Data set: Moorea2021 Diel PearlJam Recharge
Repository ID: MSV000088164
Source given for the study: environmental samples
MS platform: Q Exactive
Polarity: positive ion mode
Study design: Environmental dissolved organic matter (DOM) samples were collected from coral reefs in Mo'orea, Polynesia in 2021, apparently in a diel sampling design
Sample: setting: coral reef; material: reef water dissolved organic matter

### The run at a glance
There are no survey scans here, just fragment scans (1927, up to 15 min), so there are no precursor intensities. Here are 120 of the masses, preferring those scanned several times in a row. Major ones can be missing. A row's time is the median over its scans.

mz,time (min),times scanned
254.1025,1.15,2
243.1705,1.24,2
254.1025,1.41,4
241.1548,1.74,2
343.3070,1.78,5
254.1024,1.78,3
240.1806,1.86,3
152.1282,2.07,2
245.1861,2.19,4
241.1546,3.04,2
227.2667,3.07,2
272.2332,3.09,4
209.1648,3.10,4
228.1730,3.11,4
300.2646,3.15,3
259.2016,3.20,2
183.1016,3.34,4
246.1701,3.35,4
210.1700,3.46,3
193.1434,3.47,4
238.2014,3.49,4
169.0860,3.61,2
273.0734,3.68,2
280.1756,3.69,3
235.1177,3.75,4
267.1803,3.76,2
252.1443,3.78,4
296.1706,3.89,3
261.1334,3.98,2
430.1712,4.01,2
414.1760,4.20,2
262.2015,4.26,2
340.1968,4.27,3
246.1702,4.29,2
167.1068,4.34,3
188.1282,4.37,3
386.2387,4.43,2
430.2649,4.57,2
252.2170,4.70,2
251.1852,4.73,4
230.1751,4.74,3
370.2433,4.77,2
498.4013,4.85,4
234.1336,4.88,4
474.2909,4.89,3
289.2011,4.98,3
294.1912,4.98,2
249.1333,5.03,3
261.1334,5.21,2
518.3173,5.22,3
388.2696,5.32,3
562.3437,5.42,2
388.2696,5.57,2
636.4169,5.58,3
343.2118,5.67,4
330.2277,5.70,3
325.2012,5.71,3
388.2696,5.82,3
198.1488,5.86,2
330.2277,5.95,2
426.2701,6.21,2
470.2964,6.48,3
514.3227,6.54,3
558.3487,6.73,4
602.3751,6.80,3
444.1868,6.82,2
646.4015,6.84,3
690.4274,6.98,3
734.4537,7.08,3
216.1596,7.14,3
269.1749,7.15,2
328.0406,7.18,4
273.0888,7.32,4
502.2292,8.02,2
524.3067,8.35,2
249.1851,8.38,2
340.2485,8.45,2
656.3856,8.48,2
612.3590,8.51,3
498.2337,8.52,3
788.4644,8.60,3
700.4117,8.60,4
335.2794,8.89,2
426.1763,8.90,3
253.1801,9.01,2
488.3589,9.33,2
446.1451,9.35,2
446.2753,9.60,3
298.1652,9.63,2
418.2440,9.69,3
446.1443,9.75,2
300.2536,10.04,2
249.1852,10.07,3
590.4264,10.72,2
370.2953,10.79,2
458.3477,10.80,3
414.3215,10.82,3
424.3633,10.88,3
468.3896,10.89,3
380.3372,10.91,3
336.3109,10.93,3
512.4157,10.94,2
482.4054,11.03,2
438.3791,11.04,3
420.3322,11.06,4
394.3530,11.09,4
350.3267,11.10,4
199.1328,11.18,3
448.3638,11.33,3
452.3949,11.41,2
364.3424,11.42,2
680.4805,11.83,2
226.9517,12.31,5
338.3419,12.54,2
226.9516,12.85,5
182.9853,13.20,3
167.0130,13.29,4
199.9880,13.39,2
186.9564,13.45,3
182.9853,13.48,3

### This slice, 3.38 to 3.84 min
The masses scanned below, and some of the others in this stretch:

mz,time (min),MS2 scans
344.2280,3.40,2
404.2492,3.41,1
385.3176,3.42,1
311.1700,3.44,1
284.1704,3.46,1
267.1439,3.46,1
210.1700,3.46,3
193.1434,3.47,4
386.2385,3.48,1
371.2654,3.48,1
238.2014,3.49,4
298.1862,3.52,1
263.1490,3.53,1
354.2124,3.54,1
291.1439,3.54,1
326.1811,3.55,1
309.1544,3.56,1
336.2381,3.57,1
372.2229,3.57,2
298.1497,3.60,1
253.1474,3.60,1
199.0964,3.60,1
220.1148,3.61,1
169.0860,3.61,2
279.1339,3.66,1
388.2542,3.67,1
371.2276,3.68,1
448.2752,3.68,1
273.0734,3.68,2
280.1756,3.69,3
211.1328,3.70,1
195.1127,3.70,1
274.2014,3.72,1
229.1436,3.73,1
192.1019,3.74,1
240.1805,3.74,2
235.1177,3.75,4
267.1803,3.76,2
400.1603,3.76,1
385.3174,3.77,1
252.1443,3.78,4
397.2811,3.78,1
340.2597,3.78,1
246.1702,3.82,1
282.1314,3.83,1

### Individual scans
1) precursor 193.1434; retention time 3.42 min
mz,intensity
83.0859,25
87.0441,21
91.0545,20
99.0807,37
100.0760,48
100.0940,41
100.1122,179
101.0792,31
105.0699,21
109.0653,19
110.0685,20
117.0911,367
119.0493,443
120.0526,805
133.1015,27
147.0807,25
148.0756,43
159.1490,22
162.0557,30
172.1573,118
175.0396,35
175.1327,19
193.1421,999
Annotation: By mass alone: 117.0911 C6H13O2+, 100.1122 C6H14N+.

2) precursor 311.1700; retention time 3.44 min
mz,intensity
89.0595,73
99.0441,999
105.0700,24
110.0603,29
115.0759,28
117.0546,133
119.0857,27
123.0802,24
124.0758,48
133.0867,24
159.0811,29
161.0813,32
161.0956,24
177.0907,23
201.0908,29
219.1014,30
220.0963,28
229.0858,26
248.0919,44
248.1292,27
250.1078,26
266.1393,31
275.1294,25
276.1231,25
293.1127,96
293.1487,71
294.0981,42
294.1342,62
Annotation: Fragment formulas: 117.0546 C5H9O3+, 99.0441 C5H7O2+. C13H27O8+; most likely C13H26O8 as [M+H]+. No structure assigned.

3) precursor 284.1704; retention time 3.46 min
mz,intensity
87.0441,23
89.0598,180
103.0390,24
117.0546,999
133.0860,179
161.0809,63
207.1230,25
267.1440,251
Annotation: Precursor loses NH3 to 267.1440. Tentatively COC(=O)COCCOCCOCCOCCO (C11H22O7, [M+NH4]+). Class: Carboxylic acids and derivatives.
Chance of each structure for C11H22O7 [M+NH4]+:
  69% COC(=O)COCCOCCOCCOCCO
  31% something else

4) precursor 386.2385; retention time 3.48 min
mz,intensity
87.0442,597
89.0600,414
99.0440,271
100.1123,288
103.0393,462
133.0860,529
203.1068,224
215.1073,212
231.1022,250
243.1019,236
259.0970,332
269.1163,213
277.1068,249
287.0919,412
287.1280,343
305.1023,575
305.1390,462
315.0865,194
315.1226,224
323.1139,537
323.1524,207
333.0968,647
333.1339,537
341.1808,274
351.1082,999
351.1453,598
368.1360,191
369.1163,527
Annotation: Precursor loses C2H7N to 341.1808. Ion formula C16H36NO9+; adduct and structure open. Much of the strong signal is not assigned to this ion.

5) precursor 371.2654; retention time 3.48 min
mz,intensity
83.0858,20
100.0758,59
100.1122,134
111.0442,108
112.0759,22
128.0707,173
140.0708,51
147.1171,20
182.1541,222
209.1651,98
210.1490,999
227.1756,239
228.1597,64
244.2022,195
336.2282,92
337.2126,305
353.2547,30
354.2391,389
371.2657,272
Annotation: Precursor loses NH3 to 354.2391. Likely N'-[6-[(6-amino-6-oxohexanoyl)amino]hexyl]hexanediamide, NC(=O)CCCCC(=O)NCCCCCCNC(=O)CCCCC(N)=O (C18H34N4O4, [M+H]+).
Chance of each structure for C18H34N4O4 [M+H]+:
  76% N'-[6-[(6-amino-6-oxohexanoyl)amino]hexyl]hexanediamide, NC(=O)CCCCC(=O)NCCCCCCNC(=O)CCCCC(N)=O
  24% something else

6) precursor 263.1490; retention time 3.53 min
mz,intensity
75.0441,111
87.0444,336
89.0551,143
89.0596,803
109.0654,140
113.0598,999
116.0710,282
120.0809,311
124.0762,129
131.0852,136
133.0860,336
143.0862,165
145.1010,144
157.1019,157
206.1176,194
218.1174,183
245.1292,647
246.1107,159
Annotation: By mass alone: 133.0860 C6H13O3+, 120.0809 C8H10N+, 113.0598 C6H9O2+, 89.0596 C4H9O2+, 87.0444 C4H7O2+. Commonly read as 133.0860 (polyethylene glycol unit), 120.0809 (phenylalanine immonium), 89.0596 (polyethylene glycol unit), though other structures fit.

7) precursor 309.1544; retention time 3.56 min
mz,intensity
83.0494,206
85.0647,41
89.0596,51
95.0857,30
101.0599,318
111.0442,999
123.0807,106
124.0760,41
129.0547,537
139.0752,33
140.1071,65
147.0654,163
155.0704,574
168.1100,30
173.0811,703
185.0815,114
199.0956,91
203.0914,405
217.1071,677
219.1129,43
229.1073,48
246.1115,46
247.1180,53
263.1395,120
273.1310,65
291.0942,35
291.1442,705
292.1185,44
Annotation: Precursor loses H2O to 291.1442. Tentatively O=C(CCCCC(=O)OCC(O)CO)OCCOCCO or a related isomer (C13H24O8, [M+H]+).
Chance of each structure for C13H24O8 [M+H]+:
  27% O=C(CCCCC(=O)OCC(O)CO)OCCOCCO
  73% something else

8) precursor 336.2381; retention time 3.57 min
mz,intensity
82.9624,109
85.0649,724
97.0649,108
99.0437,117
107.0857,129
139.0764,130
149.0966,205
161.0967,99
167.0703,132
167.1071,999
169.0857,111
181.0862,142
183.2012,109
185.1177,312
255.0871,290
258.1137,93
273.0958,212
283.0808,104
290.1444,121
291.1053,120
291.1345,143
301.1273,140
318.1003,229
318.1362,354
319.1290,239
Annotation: Best ion formula, uncertain: C16H34NO6+. This spectrum alone may not be enough to confirm it.

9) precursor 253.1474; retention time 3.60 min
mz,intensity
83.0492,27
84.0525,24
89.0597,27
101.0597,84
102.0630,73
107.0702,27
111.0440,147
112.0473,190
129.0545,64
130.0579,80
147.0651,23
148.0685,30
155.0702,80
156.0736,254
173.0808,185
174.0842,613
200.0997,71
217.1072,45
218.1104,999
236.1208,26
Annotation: Precursor loses H2O + NH3 to 218.1104. Best ion formula, uncertain: C10H22NO6+. The selected precursor is its M+1 isotope peak.

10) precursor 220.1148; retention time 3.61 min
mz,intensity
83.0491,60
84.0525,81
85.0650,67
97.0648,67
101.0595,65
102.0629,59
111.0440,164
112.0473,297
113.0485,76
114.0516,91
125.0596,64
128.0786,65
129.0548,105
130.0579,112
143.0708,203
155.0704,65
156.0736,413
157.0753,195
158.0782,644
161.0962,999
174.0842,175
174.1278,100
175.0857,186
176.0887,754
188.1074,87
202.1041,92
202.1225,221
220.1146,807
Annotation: By mass alone: 174.1278 C12H16N+.

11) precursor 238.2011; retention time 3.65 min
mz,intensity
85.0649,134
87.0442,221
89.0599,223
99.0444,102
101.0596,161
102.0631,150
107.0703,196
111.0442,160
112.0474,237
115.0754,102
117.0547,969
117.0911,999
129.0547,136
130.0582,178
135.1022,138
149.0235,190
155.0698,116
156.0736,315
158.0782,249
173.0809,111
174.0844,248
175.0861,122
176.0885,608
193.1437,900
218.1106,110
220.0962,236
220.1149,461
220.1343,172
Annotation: Precursor loses C2H7N to 193.1437. C11H28NO4+; most likely C11H24O4 as [M+NH4]+. No structure assigned. A better scan would help confirm this.

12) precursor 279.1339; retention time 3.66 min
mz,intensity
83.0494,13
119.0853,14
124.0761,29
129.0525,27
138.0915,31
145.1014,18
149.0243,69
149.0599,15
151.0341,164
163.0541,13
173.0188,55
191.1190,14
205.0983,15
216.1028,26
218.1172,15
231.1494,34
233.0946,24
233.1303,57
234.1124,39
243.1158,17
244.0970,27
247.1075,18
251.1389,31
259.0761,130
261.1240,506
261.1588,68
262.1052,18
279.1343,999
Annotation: Precursor loses H2O to 261.1240. C14H19N2O4+; most likely C14H18N2O4 as [M+H]+. No structure assigned. A better scan would help confirm this.

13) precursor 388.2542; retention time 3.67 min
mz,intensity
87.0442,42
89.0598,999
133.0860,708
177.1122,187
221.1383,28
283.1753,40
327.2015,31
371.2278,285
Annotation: C16H34O9, seen as [M+NH4]+; assigned to Octaethylene glycol, OCCOCCOCCOCCOCCOCCOCCOCCO. Class: Organooxygen compounds.
Chance of each structure for C16H34O9 [M+NH4]+:
  91% Octaethylene glycol, OCCOCCOCCOCCOCCOCCOCCOCCO
  9% something else

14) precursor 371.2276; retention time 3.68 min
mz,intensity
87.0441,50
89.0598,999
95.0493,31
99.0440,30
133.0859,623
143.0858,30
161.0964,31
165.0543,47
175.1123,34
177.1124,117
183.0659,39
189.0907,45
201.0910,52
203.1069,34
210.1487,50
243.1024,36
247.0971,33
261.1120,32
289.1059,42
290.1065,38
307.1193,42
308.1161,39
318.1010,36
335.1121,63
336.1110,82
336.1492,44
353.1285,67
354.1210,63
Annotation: Appears at about the same time as scan 13, and the two masses fit one molecule, C16H34O9, as [M+NH4]+ there and [M+H]+ here. Tentatively Octaethylene glycol, OCCOCCOCCOCCOCCOCCOCCOCCO (C16H34O9, [M+H]+).
Chance of each structure for C16H34O9 [M+H]+:
  64% Octaethylene glycol, OCCOCCOCCOCCOCCOCCOCCOCCO
  36% something else

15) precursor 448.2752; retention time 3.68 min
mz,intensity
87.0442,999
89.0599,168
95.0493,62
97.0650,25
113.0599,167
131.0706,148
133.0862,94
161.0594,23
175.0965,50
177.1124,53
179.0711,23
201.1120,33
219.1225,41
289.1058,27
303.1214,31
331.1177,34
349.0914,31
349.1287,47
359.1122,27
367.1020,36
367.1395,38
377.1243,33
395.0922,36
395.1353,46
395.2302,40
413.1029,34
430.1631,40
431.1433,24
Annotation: Best ion formula, uncertain: C18H42NO11+.

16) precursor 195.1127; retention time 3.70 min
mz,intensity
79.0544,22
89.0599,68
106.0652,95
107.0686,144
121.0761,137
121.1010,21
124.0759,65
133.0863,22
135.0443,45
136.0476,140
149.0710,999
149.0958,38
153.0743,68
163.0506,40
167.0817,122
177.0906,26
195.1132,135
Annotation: C10H15N2O2+; most likely C10H14N2O2 as [M+H]+. No structure assigned.

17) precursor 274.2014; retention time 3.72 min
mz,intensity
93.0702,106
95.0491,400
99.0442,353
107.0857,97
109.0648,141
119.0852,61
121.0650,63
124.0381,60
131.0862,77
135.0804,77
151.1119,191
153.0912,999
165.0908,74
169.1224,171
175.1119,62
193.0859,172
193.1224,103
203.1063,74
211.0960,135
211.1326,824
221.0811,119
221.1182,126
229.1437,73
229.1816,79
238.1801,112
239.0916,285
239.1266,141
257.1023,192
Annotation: Precursor loses 2 H2O to 238.1801. Best ion formula, uncertain: C14H28NO4+. A better scan would help confirm this.

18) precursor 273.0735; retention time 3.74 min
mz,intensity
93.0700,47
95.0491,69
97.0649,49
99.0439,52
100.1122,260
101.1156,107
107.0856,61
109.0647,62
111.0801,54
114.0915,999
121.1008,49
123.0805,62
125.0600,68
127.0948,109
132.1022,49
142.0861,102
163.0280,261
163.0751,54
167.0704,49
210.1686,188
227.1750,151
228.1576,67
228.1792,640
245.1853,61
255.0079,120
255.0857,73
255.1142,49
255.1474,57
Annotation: Best ion formula, uncertain: C13H14NaO5+. A better scan would help confirm this. Much of the strong signal is not assigned to this ion.

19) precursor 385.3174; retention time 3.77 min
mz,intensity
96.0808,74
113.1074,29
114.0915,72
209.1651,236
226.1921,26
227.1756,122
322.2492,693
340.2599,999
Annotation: Precursor loses C2H7N to 340.2599. By mass alone: 114.0915 C6H12NO+, 96.0808 C6H10N+. Candidate ion formulas, none certain: C20H41N4O3+, score 0.73. If right, neutral C20H40N4O3, [M+H]+.

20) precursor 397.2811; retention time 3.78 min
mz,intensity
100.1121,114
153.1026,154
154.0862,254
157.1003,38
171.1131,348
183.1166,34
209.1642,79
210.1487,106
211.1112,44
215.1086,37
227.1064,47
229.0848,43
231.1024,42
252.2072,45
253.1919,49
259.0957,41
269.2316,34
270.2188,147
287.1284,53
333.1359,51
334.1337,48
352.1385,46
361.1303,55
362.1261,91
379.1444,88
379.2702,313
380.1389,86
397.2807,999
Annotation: Precursor loses H2O to 379.2702. Fragments: 379.2702 C20H35N4O3+, 171.1131 C8H15N2O2+, 154.0862 C8H12NO2+. Best ion formula, uncertain: C20H37N4O4+.

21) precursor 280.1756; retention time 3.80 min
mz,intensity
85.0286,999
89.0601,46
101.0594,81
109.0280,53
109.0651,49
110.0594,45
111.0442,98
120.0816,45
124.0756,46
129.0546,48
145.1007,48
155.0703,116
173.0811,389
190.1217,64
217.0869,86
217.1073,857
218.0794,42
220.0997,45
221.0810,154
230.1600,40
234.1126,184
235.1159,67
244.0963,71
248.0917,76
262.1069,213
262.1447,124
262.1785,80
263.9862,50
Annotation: C12H26NO6+; most likely C12H22O6 as [M+NH4]+. No structure assigned.

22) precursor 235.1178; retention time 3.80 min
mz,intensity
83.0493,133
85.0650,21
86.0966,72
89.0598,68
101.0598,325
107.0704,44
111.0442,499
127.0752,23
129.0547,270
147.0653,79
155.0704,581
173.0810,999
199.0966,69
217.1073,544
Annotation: Precursor loses H2O to 217.1073. Tentatively 6-[2-(2-hydroxyethoxy)ethoxy]-6-oxohexanoic acid, O=C(O)CCCCC(=O)OCCOCCO (C10H18O6, [M+H]+). Class: Hydroxy acids and derivatives.
Chance of each structure for C10H18O6 [M+H]+:
  53% 6-[2-(2-hydroxyethoxy)ethoxy]-6-oxohexanoic acid, O=C(O)CCCCC(=O)OCCOCCO
  18% bis(2-hydroxyethyl) hexanedioate, O=C(CCCCC(=O)OCCO)OCCO
  29% something else

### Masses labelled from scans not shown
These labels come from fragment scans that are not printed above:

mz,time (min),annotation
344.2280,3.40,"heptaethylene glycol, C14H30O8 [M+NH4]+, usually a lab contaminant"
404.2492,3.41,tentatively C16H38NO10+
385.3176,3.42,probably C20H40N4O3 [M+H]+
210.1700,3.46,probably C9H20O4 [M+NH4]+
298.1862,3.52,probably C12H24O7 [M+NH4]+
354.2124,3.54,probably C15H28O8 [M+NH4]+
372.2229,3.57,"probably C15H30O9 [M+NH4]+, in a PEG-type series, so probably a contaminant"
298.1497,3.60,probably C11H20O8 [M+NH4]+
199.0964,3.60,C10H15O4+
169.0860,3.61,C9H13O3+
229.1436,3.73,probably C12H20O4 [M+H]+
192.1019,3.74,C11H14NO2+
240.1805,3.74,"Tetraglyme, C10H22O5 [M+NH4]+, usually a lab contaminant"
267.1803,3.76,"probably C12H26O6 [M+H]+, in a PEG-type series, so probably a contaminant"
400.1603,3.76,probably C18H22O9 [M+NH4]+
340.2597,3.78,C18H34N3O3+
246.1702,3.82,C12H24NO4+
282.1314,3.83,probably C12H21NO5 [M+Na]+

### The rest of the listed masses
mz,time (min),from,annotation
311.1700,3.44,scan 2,probably C13H26O8 [M+H]+
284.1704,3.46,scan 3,"tentatively COC(=O)COCCOCCOCCOCCO, C11H22O7 [M+NH4]+, usually a lab contaminant"
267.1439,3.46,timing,"probably [M+H]+ of the molecule that gives 284.1704 (tentatively COC(=O)COCCOCCOCCOCCO), usually a lab contaminant"
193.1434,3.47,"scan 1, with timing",probably [M+H]+ of the molecule that gives 210.1700 (C9H20O4)
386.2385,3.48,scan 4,probably C16H36NO9+ (the spectrum may be mixed)
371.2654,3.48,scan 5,"likely N'-[6-[(6-amino-6-oxohexanoyl)amino]hexyl]hexanediamide, C18H34N4O4 [M+H]+, usually a lab contaminant"
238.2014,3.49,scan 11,probably C11H24O4 [M+NH4]+
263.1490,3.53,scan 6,no label
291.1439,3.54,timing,"probably [M+H-H2O]+ of the molecule that gives 309.1544 (tentatively O=C(CCCCC(=O)OCC(O)CO)OCCOCCO or an isomer), usually a lab contaminant"
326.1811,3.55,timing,"probably [M+NH4]+ of the molecule that gives 309.1544 (tentatively O=C(CCCCC(=O)OCC(O)CO)OCCOCCO or an isomer), usually a lab contaminant"
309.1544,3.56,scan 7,"tentatively O=C(CCCCC(=O)OCC(O)CO)OCCOCCO or an isomer, C13H24O8 [M+H]+, usually a lab contaminant"
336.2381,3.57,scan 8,tentatively C16H34NO6+
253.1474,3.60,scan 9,perhaps an isotope peak of C10H22NO6+
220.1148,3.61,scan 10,no label
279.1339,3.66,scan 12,probably C14H18N2O4 [M+H]+
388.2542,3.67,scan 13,"Octaethylene glycol, C16H34O9 [M+NH4]+, usually a lab contaminant"
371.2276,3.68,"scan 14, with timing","probably [M+H]+ of the molecule that gives 388.2542 (Octaethylene glycol), usually a lab contaminant"
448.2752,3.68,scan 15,tentatively C18H42NO11+
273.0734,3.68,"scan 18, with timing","tentatively C13H14NaO5+ (the spectrum may be mixed), though it may just be [M+K]+ of the molecule that gives 235.1177 (C10H18O6), usually a lab contaminant"
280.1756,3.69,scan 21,probably C12H22O6 [M+NH4]+
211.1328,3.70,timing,probably [M+H-H2O]+ of the molecule that gives 229.1436 (C12H20O4)
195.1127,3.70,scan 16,probably C10H14N2O2 [M+H]+
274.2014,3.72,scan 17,tentatively C14H28NO4+
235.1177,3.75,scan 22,"tentatively 6-[2-(2-hydroxyethoxy)ethoxy]-6-oxohexanoic acid, C10H18O6 [M+H]+, usually a lab contaminant"
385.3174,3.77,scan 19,no label
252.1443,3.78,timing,"probably [M+NH4]+ of the molecule that gives 235.1177 (C10H18O6), usually a lab contaminant"
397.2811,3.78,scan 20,tentatively C20H37N4O4+

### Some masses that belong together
- At 3.46 min, 2 masses probably come from one molecule, tentatively COC(=O)COCCOCCOCCOCCO (C11H22O7), usually a lab contaminant: 284.1704 [M+NH4]+ and 267.1439 [M+H]+.
- At 3.46 min, 2 masses probably come from one molecule, C9H20O4: 210.1700 [M+NH4]+ and 193.1434 [M+H]+.
- At 3.56 min, 3 masses probably come from one molecule, tentatively O=C(CCCCC(=O)OCC(O)CO)OCCOCCO or an isomer (C13H24O8), usually a lab contaminant: 309.1544 [M+H]+, 326.1811 [M+NH4]+ and 291.1439 [M+H-H2O]+.
- At 3.67 min, 2 masses probably come from one molecule, Octaethylene glycol (C16H34O9), usually a lab contaminant: 388.2542 [M+NH4]+ and 371.2276 [M+H]+.
- At 3.73 min, 2 masses probably come from one molecule, C12H20O4: 229.1436 [M+H]+ and 211.1328 [M+H-H2O]+.
- At 3.75 min, 2 masses probably come from one molecule, tentatively 6-[2-(2-hydroxyethoxy)ethoxy]-6-oxohexanoic acid (C10H18O6), usually a lab contaminant: 235.1177 [M+H]+ and 252.1443 [M+NH4]+.